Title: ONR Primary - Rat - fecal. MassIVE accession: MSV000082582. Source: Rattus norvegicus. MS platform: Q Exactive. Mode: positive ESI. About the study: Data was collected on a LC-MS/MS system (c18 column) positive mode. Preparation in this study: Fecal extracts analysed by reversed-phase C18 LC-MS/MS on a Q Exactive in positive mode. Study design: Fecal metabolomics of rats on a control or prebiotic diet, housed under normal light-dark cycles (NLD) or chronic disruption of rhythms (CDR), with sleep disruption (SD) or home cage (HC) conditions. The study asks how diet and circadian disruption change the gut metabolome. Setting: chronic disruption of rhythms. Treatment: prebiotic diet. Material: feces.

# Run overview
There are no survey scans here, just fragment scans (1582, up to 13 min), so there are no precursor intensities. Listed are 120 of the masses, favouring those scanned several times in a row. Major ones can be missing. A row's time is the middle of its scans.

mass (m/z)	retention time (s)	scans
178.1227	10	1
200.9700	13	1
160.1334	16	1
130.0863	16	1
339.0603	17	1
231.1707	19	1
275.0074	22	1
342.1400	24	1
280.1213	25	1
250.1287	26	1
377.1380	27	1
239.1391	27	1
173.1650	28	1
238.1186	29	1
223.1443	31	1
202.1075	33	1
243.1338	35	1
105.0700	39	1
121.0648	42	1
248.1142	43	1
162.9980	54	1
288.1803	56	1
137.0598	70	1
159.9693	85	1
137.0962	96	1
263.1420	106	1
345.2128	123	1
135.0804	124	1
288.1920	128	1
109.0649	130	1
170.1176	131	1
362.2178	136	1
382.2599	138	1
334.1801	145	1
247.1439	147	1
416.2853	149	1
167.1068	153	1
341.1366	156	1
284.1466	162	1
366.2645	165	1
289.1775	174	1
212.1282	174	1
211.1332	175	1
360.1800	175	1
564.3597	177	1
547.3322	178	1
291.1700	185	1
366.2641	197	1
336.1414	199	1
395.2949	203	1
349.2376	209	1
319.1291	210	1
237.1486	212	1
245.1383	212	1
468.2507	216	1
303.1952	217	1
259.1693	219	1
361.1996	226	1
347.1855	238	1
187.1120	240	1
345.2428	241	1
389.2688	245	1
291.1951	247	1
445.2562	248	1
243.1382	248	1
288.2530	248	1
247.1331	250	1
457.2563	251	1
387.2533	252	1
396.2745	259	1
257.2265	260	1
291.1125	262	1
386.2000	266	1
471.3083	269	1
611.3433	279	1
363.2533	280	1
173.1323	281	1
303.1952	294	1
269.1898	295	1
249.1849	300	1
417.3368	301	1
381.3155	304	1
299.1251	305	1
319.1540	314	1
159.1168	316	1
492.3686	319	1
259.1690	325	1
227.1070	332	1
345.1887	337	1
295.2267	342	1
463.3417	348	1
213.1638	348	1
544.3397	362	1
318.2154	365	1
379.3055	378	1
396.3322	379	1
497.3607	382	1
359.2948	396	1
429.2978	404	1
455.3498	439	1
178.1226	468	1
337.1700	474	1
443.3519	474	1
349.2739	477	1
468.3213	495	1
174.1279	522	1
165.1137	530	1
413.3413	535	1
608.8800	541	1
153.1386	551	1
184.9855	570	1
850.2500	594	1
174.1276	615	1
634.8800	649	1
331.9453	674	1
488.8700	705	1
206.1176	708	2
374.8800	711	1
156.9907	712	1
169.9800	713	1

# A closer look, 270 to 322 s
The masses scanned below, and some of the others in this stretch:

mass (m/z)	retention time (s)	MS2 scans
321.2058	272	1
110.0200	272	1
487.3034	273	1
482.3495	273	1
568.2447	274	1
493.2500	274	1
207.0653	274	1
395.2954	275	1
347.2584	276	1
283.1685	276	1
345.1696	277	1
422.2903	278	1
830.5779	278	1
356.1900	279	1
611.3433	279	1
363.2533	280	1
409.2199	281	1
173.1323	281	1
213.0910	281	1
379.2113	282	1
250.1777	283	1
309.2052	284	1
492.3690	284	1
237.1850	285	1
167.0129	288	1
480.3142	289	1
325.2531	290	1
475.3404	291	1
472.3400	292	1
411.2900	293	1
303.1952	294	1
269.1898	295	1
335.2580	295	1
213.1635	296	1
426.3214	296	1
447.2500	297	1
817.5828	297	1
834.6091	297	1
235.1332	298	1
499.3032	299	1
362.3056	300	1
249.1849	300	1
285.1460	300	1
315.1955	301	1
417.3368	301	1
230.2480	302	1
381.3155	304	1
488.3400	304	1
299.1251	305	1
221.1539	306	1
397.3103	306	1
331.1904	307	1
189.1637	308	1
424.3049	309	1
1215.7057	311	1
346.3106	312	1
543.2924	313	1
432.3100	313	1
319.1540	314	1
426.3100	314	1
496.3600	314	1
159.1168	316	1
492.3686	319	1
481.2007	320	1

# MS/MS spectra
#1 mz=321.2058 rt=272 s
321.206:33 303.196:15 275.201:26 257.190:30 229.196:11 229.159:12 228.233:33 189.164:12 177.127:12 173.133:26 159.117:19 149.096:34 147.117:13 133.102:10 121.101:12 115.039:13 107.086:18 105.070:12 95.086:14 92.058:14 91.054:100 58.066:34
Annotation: Likely formula C19H28O4 ([M+H]+, ion C19H29O4+). (p = 0.82).
Peak assignments: 91.054 = C7H7+; 95.086 = C7H11+; 105.070 = C8H9+; 107.086 = C8H11+; 115.039 = C5H7O3+; 121.101 = C9H13+; 133.102 = C10H13+; 147.117 = C11H15+; 149.096 = C10H13O+; 159.117 = C12H15+; 173.133 = C13H17+; 177.127 = C12H17O+; 189.164 = C14H21+; 229.159 = C16H21O+ (loss of C3H8O3); 229.196 = C17H25+ (loss of C2H4O4); 257.190 = C18H25O+ (loss of CH2O2 + H2O); 275.201 = C18H27O2+ (loss of CH2O2); 303.196 = C19H27O3+ (loss of H2O); 321.206 = C19H29O4+ (precursor)

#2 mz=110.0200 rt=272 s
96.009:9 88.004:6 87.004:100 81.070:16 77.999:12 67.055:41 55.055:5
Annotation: No annotation.

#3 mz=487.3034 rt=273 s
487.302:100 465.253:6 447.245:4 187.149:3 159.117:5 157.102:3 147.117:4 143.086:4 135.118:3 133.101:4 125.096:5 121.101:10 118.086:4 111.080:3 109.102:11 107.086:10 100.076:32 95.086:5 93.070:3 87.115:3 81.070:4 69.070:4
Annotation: Likely formula C27H44O6 ([M+Na]+, ion C27H44NaO6+). This scan alone may not settle the call. (p = 0.84).
Peak assignments: 69.070 = C5H9+; 81.070 = C6H9+; 93.070 = C7H9+; 95.086 = C7H11+; 107.086 = C8H11+; 109.102 = C8H13+; 111.080 = C7H11O+; 121.101 = C9H13+; 125.096 = C8H13O+; 133.101 = C10H13+; 135.118 = C10H15+; 143.086 = C11H11+; 147.117 = C11H15+; 157.102 = C12H13+; 159.117 = C12H15+; 187.149 = C14H19+; 487.302 = C27H44NaO6+ (precursor)
Ranked candidates for C27H44O6 [M+Na]+: Ecdysone, CC(C(O)CCC(C)(C)O)C1CCC2(O)C3=CC(=O)C4CC(O)C(O)CC4(C)C3CCC12C: 0.12; CC(C)(O)CCC(O)C(C)(O)C1CCC2C3=CC(=O)C4CC(O)C(O)CC4(C)C3CCC21C: 0.09; Ponasterone A, CC(C)CCC(O)C(C)(O)C1CCC2(O)C3=CC(=O)C4CC(O)C(O)CC4(C)C3CCC12C: 0.04; Alliogenin, CC1CCC2(OC1)OC1CC3C4CC(O)C5(O)CC(O)C(O)CC5(C)C4CCC3(C)C1C2C: 0.03; other: 0.72

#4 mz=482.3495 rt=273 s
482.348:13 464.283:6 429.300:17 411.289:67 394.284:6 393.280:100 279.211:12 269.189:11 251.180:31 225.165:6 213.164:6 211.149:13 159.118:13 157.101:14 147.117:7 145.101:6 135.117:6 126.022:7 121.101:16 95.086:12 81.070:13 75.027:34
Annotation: Elutes with scan 3, and together they fit one molecule, C27H44O6, as [M+Na]+ there and [M+NH4]+ here. That would make the ion C27H48NO6+.
Peak assignments: 81.070 = C6H9+; 95.086 = C7H11+; 121.101 = C9H13+; 135.117 = C10H15+; 145.101 = C11H13+; 147.117 = C11H15+; 157.101 = C12H13+; 159.118 = C12H15+; 211.149 = C16H19+; 213.164 = C16H21+; 225.165 = C17H21+; 251.180 = C19H23+; 393.280 = C27H37O2+; 411.289 = C27H39O3+; 429.300 = C27H41O4+ (loss of 2 H2O + NH3); 482.348 = C27H48NO6+ (precursor)

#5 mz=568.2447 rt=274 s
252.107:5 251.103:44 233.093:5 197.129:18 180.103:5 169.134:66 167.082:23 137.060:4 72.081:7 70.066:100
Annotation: Fragments with one fitting formula: 169.134 C9H17N2O+, 167.082 C8H11N2O2+, 72.081 C4H10N+, 70.066 C4H8N+. Often a marker: 70.066 (proline immonium); isomers are possible.

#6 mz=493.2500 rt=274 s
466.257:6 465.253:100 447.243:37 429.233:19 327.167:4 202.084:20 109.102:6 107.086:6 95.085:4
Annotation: Fragments with one fitting formula: 109.102 C8H13+, 107.086 C8H11+.

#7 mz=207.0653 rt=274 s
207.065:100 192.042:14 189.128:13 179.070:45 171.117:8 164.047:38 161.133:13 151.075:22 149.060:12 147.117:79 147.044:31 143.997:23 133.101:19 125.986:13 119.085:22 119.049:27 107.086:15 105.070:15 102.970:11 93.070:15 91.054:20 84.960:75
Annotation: Ion formula C11H11O4+; adduct and structure open. (p = 1.00).
Peak assignments: 91.054 = C7H7+; 93.070 = C7H9+; 105.070 = C8H9+; 107.086 = C8H11+ (loss of C3O4); 119.049 = C8H7O+ (loss of C3H4O3); 119.085 = C9H11+ (loss of C2O4); 147.044 = C9H7O2+ (loss of C2H4O2); 149.060 = C9H9O2+ (loss of C2H2O2); 151.075 = C9H11O2+ (loss of C2O2); 164.047 = C9H8O3+•; 179.070 = C10H11O3+ (loss of CO); 192.042 = C10H8O4+•; 207.065 = C11H11O4+ (precursor)

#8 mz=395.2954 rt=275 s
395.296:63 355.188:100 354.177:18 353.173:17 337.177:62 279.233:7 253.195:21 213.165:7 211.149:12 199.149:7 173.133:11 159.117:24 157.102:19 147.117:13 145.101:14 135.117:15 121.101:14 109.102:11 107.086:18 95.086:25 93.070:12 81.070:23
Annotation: Ion formula probably C27H39O2+. This scan alone may not settle the call. (p = 0.88).
Peak assignments: 81.070 = C6H9+; 93.070 = C7H9+; 95.086 = C7H11+; 107.086 = C8H11+; 109.102 = C8H13+; 121.101 = C9H13+; 135.117 = C10H15+; 145.101 = C11H13+; 147.117 = C11H15+; 157.102 = C12H13+; 159.117 = C12H15+; 173.133 = C13H17+; 199.149 = C15H19+; 211.149 = C16H19+; 213.165 = C16H21+; 253.195 = C19H25+; 279.233 = C18H31O2+; 395.296 = C27H39O2+ (precursor)
Ranked candidates: Calcipotriol, C=C1C(=CC=C2CCCC3(C)C2CCC3C(C)C=CC(O)C2CC2)CC(O)CC1O as [M+H-H2O]+: 0.26; C=C1CCC(O)CC1=CC=C1CCCC2(C)C(C(C)CC#CC(C)(C)O)=CCC12 as [M+H]+: 0.07; other: 0.67

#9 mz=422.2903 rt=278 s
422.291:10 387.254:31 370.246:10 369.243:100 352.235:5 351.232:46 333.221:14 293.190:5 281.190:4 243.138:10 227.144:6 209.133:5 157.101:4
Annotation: [M+NH4]+ of C24H36O5; a weak lead is 3a-7,12-diketo-cholanic-acid, CC(CCC(=O)O)C1CCC2C3C(=O)CC4CC(O)CCC4(C)C3CC(=O)C12C or something close to it. (p = 0.69). Likely class: Steroids and steroid derivatives.
Peak assignments: 157.101 = C12H13+; 209.133 = C16H17+; 227.144 = C16H19O+; 293.190 = C21H25O+; 333.221 = C24H29O+; 351.232 = C24H31O2+; 369.243 = C24H33O3+ (loss of 2 H2O + NH3); 387.254 = C24H35O4+ (loss of H2O + NH3); 422.291 = C24H40NO5+ (precursor)
Ranked candidates for C24H36O5 [M+NH4]+: 3a-7,12-diketo-cholanic-acid, CC(CCC(=O)O)C1CCC2C3C(=O)CC4CC(O)CCC4(C)C3CC(=O)C12C: 0.46; other: 0.54

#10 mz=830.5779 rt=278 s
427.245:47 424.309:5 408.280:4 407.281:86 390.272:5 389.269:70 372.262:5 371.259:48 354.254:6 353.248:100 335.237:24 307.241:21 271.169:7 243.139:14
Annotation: [2M+NH4]+ of C24H38O5; probably 3-Dehydrocholic acid, CC(CCC(=O)O)C1CCC2C3C(O)CC4CC(=O)CCC4(C)C3CC(O)C12C or a near isomer. Another ion of the same compound would help confirm this. (p = 0.81).
Peak assignments: 243.139 = C16H19O2+; 271.169 = C18H23O2+; 335.237 = C24H31O+; 353.248 = C24H33O2+; 371.259 = C24H35O3+; 389.269 = C24H37O4+; 407.281 = C24H39O5+

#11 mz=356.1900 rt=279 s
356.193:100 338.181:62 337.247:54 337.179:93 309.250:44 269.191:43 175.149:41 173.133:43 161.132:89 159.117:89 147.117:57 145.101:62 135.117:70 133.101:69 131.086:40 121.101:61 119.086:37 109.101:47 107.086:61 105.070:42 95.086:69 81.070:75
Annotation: Ion formula probably C20H28NaO4+. What was isolated is the M+1 isotope of that ion. (p = 0.50)

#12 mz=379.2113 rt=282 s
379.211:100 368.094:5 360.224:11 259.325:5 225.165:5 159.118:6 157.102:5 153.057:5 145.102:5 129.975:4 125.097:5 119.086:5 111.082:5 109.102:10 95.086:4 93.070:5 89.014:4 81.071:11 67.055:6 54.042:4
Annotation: Ion formula probably C21H31O6+. (p = 0.74).
Peak assignments: 67.055 = C5H7+; 81.071 = C6H9+; 93.070 = C7H9+; 95.086 = C7H11+; 109.102 = C8H13+; 119.086 = C9H11+; 125.097 = C8H13O+; 145.102 = C11H13+; 157.102 = C12H13+; 225.165 = C17H21+; 379.211 = C21H31O6+ (precursor)

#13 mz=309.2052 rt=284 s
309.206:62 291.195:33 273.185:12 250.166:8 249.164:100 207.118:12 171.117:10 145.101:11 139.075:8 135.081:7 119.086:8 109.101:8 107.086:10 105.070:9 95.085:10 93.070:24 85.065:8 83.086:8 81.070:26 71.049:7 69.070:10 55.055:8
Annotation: Ion formula probably C18H29O4+. This scan alone may not settle the call. (p = 0.80).
Peak assignments: 55.055 = C4H7+; 69.070 = C5H9+; 71.049 = C4H7O+; 81.070 = C6H9+; 83.086 = C6H11+; 85.065 = C5H9O+; 93.070 = C7H9+; 95.085 = C7H11+; 105.070 = C8H9+; 107.086 = C8H11+; 109.101 = C8H13+; 119.086 = C9H11+; 135.081 = C9H11O+; 139.075 = C8H11O2+; 145.101 = C11H13+; 207.118 = C16H15+; 273.185 = C18H25O2+ (loss of 2 H2O); 291.195 = C18H27O3+ (loss of H2O); 309.206 = C18H29O4+ (precursor)

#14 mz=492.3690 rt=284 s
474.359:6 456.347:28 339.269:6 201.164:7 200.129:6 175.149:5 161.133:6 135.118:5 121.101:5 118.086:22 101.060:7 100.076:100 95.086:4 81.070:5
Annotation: [M+H]+ of C29H49NO5; probably Val-DCA, CC(C)C(NC(=O)CCC(C)C1CCC2C3CCC4CC(O)CCC4(C)C3CC(O)C12C)C(=O)O or a near isomer. (p = 0.72). Likely class: Steroids and steroid derivatives.
Peak assignments: 81.070 = C6H9+; 95.086 = C7H11+; 100.076 = C5H10NO+; 101.060 = C5H9O2+; 118.086 = C5H12NO2+; 121.101 = C9H13+; 135.118 = C10H15+; 161.133 = C12H17+; 175.149 = C13H19+; 200.129 = C10H18NO3+; 201.164 = C15H21+; 456.347 = C29H46NO3+ (loss of 2 H2O); 474.359 = C29H48NO4+ (loss of H2O)

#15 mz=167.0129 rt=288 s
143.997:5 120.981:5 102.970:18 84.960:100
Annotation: Likely inorganic or metal-containing ion. (p = 0.80)

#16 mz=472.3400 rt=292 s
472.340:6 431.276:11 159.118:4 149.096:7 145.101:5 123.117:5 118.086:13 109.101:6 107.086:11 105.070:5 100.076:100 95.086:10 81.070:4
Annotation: Fragments with one fitting formula: 149.096 C10H13O+, 145.101 C11H13+, 118.086 C5H12NO2+, 109.101 C8H13+, 107.086 C8H11+, 100.076 C5H10NO+, 95.086 C7H11+.

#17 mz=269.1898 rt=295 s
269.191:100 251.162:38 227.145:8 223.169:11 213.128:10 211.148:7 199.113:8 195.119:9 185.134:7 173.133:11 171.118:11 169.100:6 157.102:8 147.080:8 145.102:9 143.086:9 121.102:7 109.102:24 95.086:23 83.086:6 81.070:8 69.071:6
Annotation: Ion formula probably C19H25O+. (p = 0.53).
Peak assignments: 69.071 = C5H9+; 81.070 = C6H9+; 83.086 = C6H11+; 95.086 = C7H11+; 109.102 = C8H13+; 121.102 = C9H13+; 143.086 = C11H11+; 145.102 = C11H13+; 147.080 = C10H11O+; 157.102 = C12H13+; 171.118 = C13H15+ (loss of C6H10O); 173.133 = C13H17+ (loss of C6H8O); 199.113 = C14H15O+ (loss of C5H10); 211.148 = C16H19+ (loss of C3H6O); 213.128 = C15H17O+ (loss of C4H8); 269.191 = C19H25O+ (precursor)

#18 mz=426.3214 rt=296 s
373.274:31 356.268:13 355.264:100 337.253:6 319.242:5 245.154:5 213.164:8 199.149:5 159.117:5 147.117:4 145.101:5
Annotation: cholic acid, C24H40O5, [M+NH4]+, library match (level 2). SMILES CC(CCC(=O)O)C1CCC2C3C(O)CC4CC(O)CCC4(C)C3CC(O)C12C No standard was run, so an isomer is possible. Compound class: Lipids and lipid-like molecules / Steroids and steroid derivatives.
Peak assignments: 145.101 = C11H13+; 147.117 = C11H15+; 159.117 = C12H15+; 199.149 = C15H19+; 213.164 = C16H21+; 337.253 = C24H33O+; 355.264 = C24H35O2+; 373.274 = C24H37O3+ (loss of 2 H2O + NH3)

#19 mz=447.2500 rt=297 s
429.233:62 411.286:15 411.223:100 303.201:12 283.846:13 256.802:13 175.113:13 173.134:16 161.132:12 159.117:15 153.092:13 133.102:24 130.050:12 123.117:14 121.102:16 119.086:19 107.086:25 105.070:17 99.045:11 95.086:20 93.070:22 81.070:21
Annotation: Elutes with scan 18, and the two masses fit one molecule, C24H40O5, as [M+NH4]+ there and [M+K]+ here. Going by this scan only: Fragments with one fitting formula: 161.132 C12H17+, 159.117 C12H15+, 153.092 C9H13O2+, 133.102 C10H13+, 130.050 C5H8NO3+, 123.117 C9H15+, 119.086 C9H11+, 107.086 C8H11+, 105.070 C8H9+, 99.045 C5H7O2+, 95.086 C7H11+, 93.070 C7H9+, 81.070 C6H9+.

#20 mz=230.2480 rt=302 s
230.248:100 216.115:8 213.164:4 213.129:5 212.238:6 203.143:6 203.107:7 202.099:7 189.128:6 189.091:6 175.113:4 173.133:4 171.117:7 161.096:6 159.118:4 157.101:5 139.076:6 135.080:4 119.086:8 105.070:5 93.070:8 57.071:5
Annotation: Ion formula probably C14H32NO+.

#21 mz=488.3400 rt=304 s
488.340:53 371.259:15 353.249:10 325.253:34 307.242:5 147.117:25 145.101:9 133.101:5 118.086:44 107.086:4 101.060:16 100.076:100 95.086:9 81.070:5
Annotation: Fragments with one fitting formula: 147.117 C11H15+, 145.101 C11H13+, 118.086 C5H12NO2+, 101.060 C5H9O2+, 100.076 C5H10NO+, 95.086 C7H11+.

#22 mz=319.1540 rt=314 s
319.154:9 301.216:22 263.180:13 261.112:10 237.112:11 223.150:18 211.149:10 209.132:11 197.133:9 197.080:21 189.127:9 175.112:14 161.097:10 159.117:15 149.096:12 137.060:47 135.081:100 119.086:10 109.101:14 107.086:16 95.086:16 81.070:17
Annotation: Ion formula probably C18H23O5+. This scan alone may not settle the call. (p = 0.73).
Peak assignments: 81.070 = C6H9+; 95.086 = C7H11+; 107.086 = C8H11+; 109.101 = C8H13+; 119.086 = C9H11+; 135.081 = C9H11O+; 137.060 = C8H9O2+; 149.096 = C10H13O+; 159.117 = C12H15+; 161.097 = C11H13O+; 175.112 = C12H15O+; 189.127 = C13H17O+; 197.133 = C15H17+; 209.132 = C16H17+; 211.149 = C16H19+; 237.112 = C13H17O4+ (loss of C5H6O); 261.112 = C15H17O4+ (loss of C3H6O); 319.154 = C18H23O5+ (precursor)

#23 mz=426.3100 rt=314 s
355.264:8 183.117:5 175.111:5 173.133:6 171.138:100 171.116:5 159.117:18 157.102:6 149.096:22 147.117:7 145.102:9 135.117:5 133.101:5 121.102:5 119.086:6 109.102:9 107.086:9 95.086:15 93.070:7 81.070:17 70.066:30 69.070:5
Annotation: Fragments with one fitting formula: 173.133 C13H17+, 171.138 C10H19O2+, 159.117 C12H15+, 157.102 C12H13+, 149.096 C10H13O+, 147.117 C11H15+, 145.102 C11H13+, 135.117 C10H15+, 119.086 C9H11+, 109.102 C8H13+, 107.086 C8H11+, 95.086 C7H11+, 93.070 C7H9+, 81.070 C6H9+, 70.066 C4H8N+. Often a marker: 70.066 (proline immonium); isomers are possible.

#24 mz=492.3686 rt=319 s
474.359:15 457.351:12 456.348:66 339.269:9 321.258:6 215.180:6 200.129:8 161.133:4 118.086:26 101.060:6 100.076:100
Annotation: [M+H]+ of C29H49NO5; probably Val-DCA, CC(C)C(NC(=O)CCC(C)C1CCC2C3CCC4CC(O)CCC4(C)C3CC(O)C12C)C(=O)O or a near isomer. (p = 0.72). Likely class: Steroids and steroid derivatives.
Peak assignments: 100.076 = C5H10NO+; 101.060 = C5H9O2+; 118.086 = C5H12NO2+; 161.133 = C12H17+; 200.129 = C10H18NO3+; 215.180 = C16H23+; 456.348 = C29H46NO3+ (loss of 2 H2O); 474.359 = C29H48NO4+ (loss of H2O)

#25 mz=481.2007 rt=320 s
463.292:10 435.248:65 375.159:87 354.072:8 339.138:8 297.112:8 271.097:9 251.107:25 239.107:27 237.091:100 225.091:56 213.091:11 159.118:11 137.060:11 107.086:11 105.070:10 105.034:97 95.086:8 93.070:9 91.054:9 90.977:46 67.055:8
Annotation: Likely formula C31H28O5 ([M+H]+, ion C31H29O5+). (p = 0.74).
Peak assignments: 67.055 = C5H7+; 91.054 = C7H7+; 93.070 = C7H9+; 95.086 = C7H11+; 105.034 = C7H5O+; 105.070 = C8H9+; 107.086 = C8H11+; 137.060 = C8H9O2+; 159.118 = C12H15+; 213.091 = C14H13O2+; 225.091 = C15H13O2+; 237.091 = C16H13O2+; 239.107 = C16H15O2+; 251.107 = C17H15O2+; 271.097 = C16H15O4+; 297.112 = C18H17O4+; 339.138 = C24H19O2+; 375.159 = C24H23O4+

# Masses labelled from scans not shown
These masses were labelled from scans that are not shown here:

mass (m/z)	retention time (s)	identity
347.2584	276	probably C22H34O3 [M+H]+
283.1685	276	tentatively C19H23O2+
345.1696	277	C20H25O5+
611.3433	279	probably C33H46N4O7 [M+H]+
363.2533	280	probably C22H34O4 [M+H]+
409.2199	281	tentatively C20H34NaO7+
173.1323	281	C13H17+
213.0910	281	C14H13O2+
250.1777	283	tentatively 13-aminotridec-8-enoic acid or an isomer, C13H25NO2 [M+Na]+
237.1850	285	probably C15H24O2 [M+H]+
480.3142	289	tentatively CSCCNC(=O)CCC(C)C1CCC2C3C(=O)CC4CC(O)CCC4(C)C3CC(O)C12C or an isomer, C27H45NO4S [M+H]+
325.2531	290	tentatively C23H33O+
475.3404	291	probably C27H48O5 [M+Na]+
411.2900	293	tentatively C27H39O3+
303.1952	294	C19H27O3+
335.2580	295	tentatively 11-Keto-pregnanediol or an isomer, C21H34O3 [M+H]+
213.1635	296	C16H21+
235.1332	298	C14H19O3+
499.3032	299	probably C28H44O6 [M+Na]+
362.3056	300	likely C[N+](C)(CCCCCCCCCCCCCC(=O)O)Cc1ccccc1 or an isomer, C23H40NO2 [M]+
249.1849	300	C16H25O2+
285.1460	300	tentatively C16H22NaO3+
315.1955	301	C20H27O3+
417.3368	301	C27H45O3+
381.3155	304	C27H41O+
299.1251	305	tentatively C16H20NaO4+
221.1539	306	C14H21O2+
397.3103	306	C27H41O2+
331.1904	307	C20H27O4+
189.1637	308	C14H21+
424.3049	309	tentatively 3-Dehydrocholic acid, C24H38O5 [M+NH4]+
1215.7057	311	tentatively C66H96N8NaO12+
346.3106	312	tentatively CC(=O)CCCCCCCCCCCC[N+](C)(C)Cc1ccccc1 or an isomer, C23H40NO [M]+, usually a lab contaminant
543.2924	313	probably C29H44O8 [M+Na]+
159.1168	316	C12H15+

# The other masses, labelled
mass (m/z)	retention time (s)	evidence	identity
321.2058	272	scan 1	probably C19H28O4 [M+H]+
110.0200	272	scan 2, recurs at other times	unknown (perhaps background, or a peak's tail)
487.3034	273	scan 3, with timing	probably [M+Na]+ of the molecule that gives 482.3495 (C27H44O6)
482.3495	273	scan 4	probably C27H44O6 [M+NH4]+
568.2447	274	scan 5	unknown
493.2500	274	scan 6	unknown
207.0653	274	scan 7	C11H11O4+
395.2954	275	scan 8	tentatively C27H39O2+
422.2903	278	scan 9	tentatively 3a-7,12-diketo-cholanic-acid or an isomer, C24H36O5 [M+NH4]+
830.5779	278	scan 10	likely 3-Dehydrocholic acid or an isomer, C24H38O5 [2M+NH4]+
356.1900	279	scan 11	perhaps an isotope peak of C20H28NaO4+
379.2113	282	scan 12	tentatively C21H31O6+
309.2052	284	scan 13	tentatively C18H29O4+
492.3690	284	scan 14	likely Val-DCA or an isomer, C29H49NO5 [M+H]+
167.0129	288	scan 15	probably an inorganic or metal-containing ion
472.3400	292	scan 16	unknown
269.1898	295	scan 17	tentatively C19H25O+
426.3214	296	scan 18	putatively cholic acid, C24H40O5 [M+NH4]+
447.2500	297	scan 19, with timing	probably [M+K]+ of the molecule that gives 426.3214 (putatively cholic acid)
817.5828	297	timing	probably [2M+H]+ of the molecule that gives 426.3214 (putatively cholic acid)
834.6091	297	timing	probably [2M+NH4]+ of the molecule that gives 426.3214 (putatively cholic acid)
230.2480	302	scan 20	tentatively C14H32NO+
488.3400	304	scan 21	unknown
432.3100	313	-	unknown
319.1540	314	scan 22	tentatively C18H23O5+
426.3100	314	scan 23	unknown
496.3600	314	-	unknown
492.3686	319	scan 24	likely Val-DCA or an isomer, C29H49NO5 [M+H]+
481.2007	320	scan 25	probably C31H28O5 [M+H]+

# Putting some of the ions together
- At 273 s, 2 masses probably come from one molecule, C27H44O6: 482.3495 [M+NH4]+ and 487.3034 [M+Na]+.
- At 296 s, 4 masses probably come from one molecule, putatively cholic acid (C24H40O5): 426.3214 [M+NH4]+, 447.2500 [M+K]+, 817.5828 [2M+H]+ and 834.6091 [2M+NH4]+.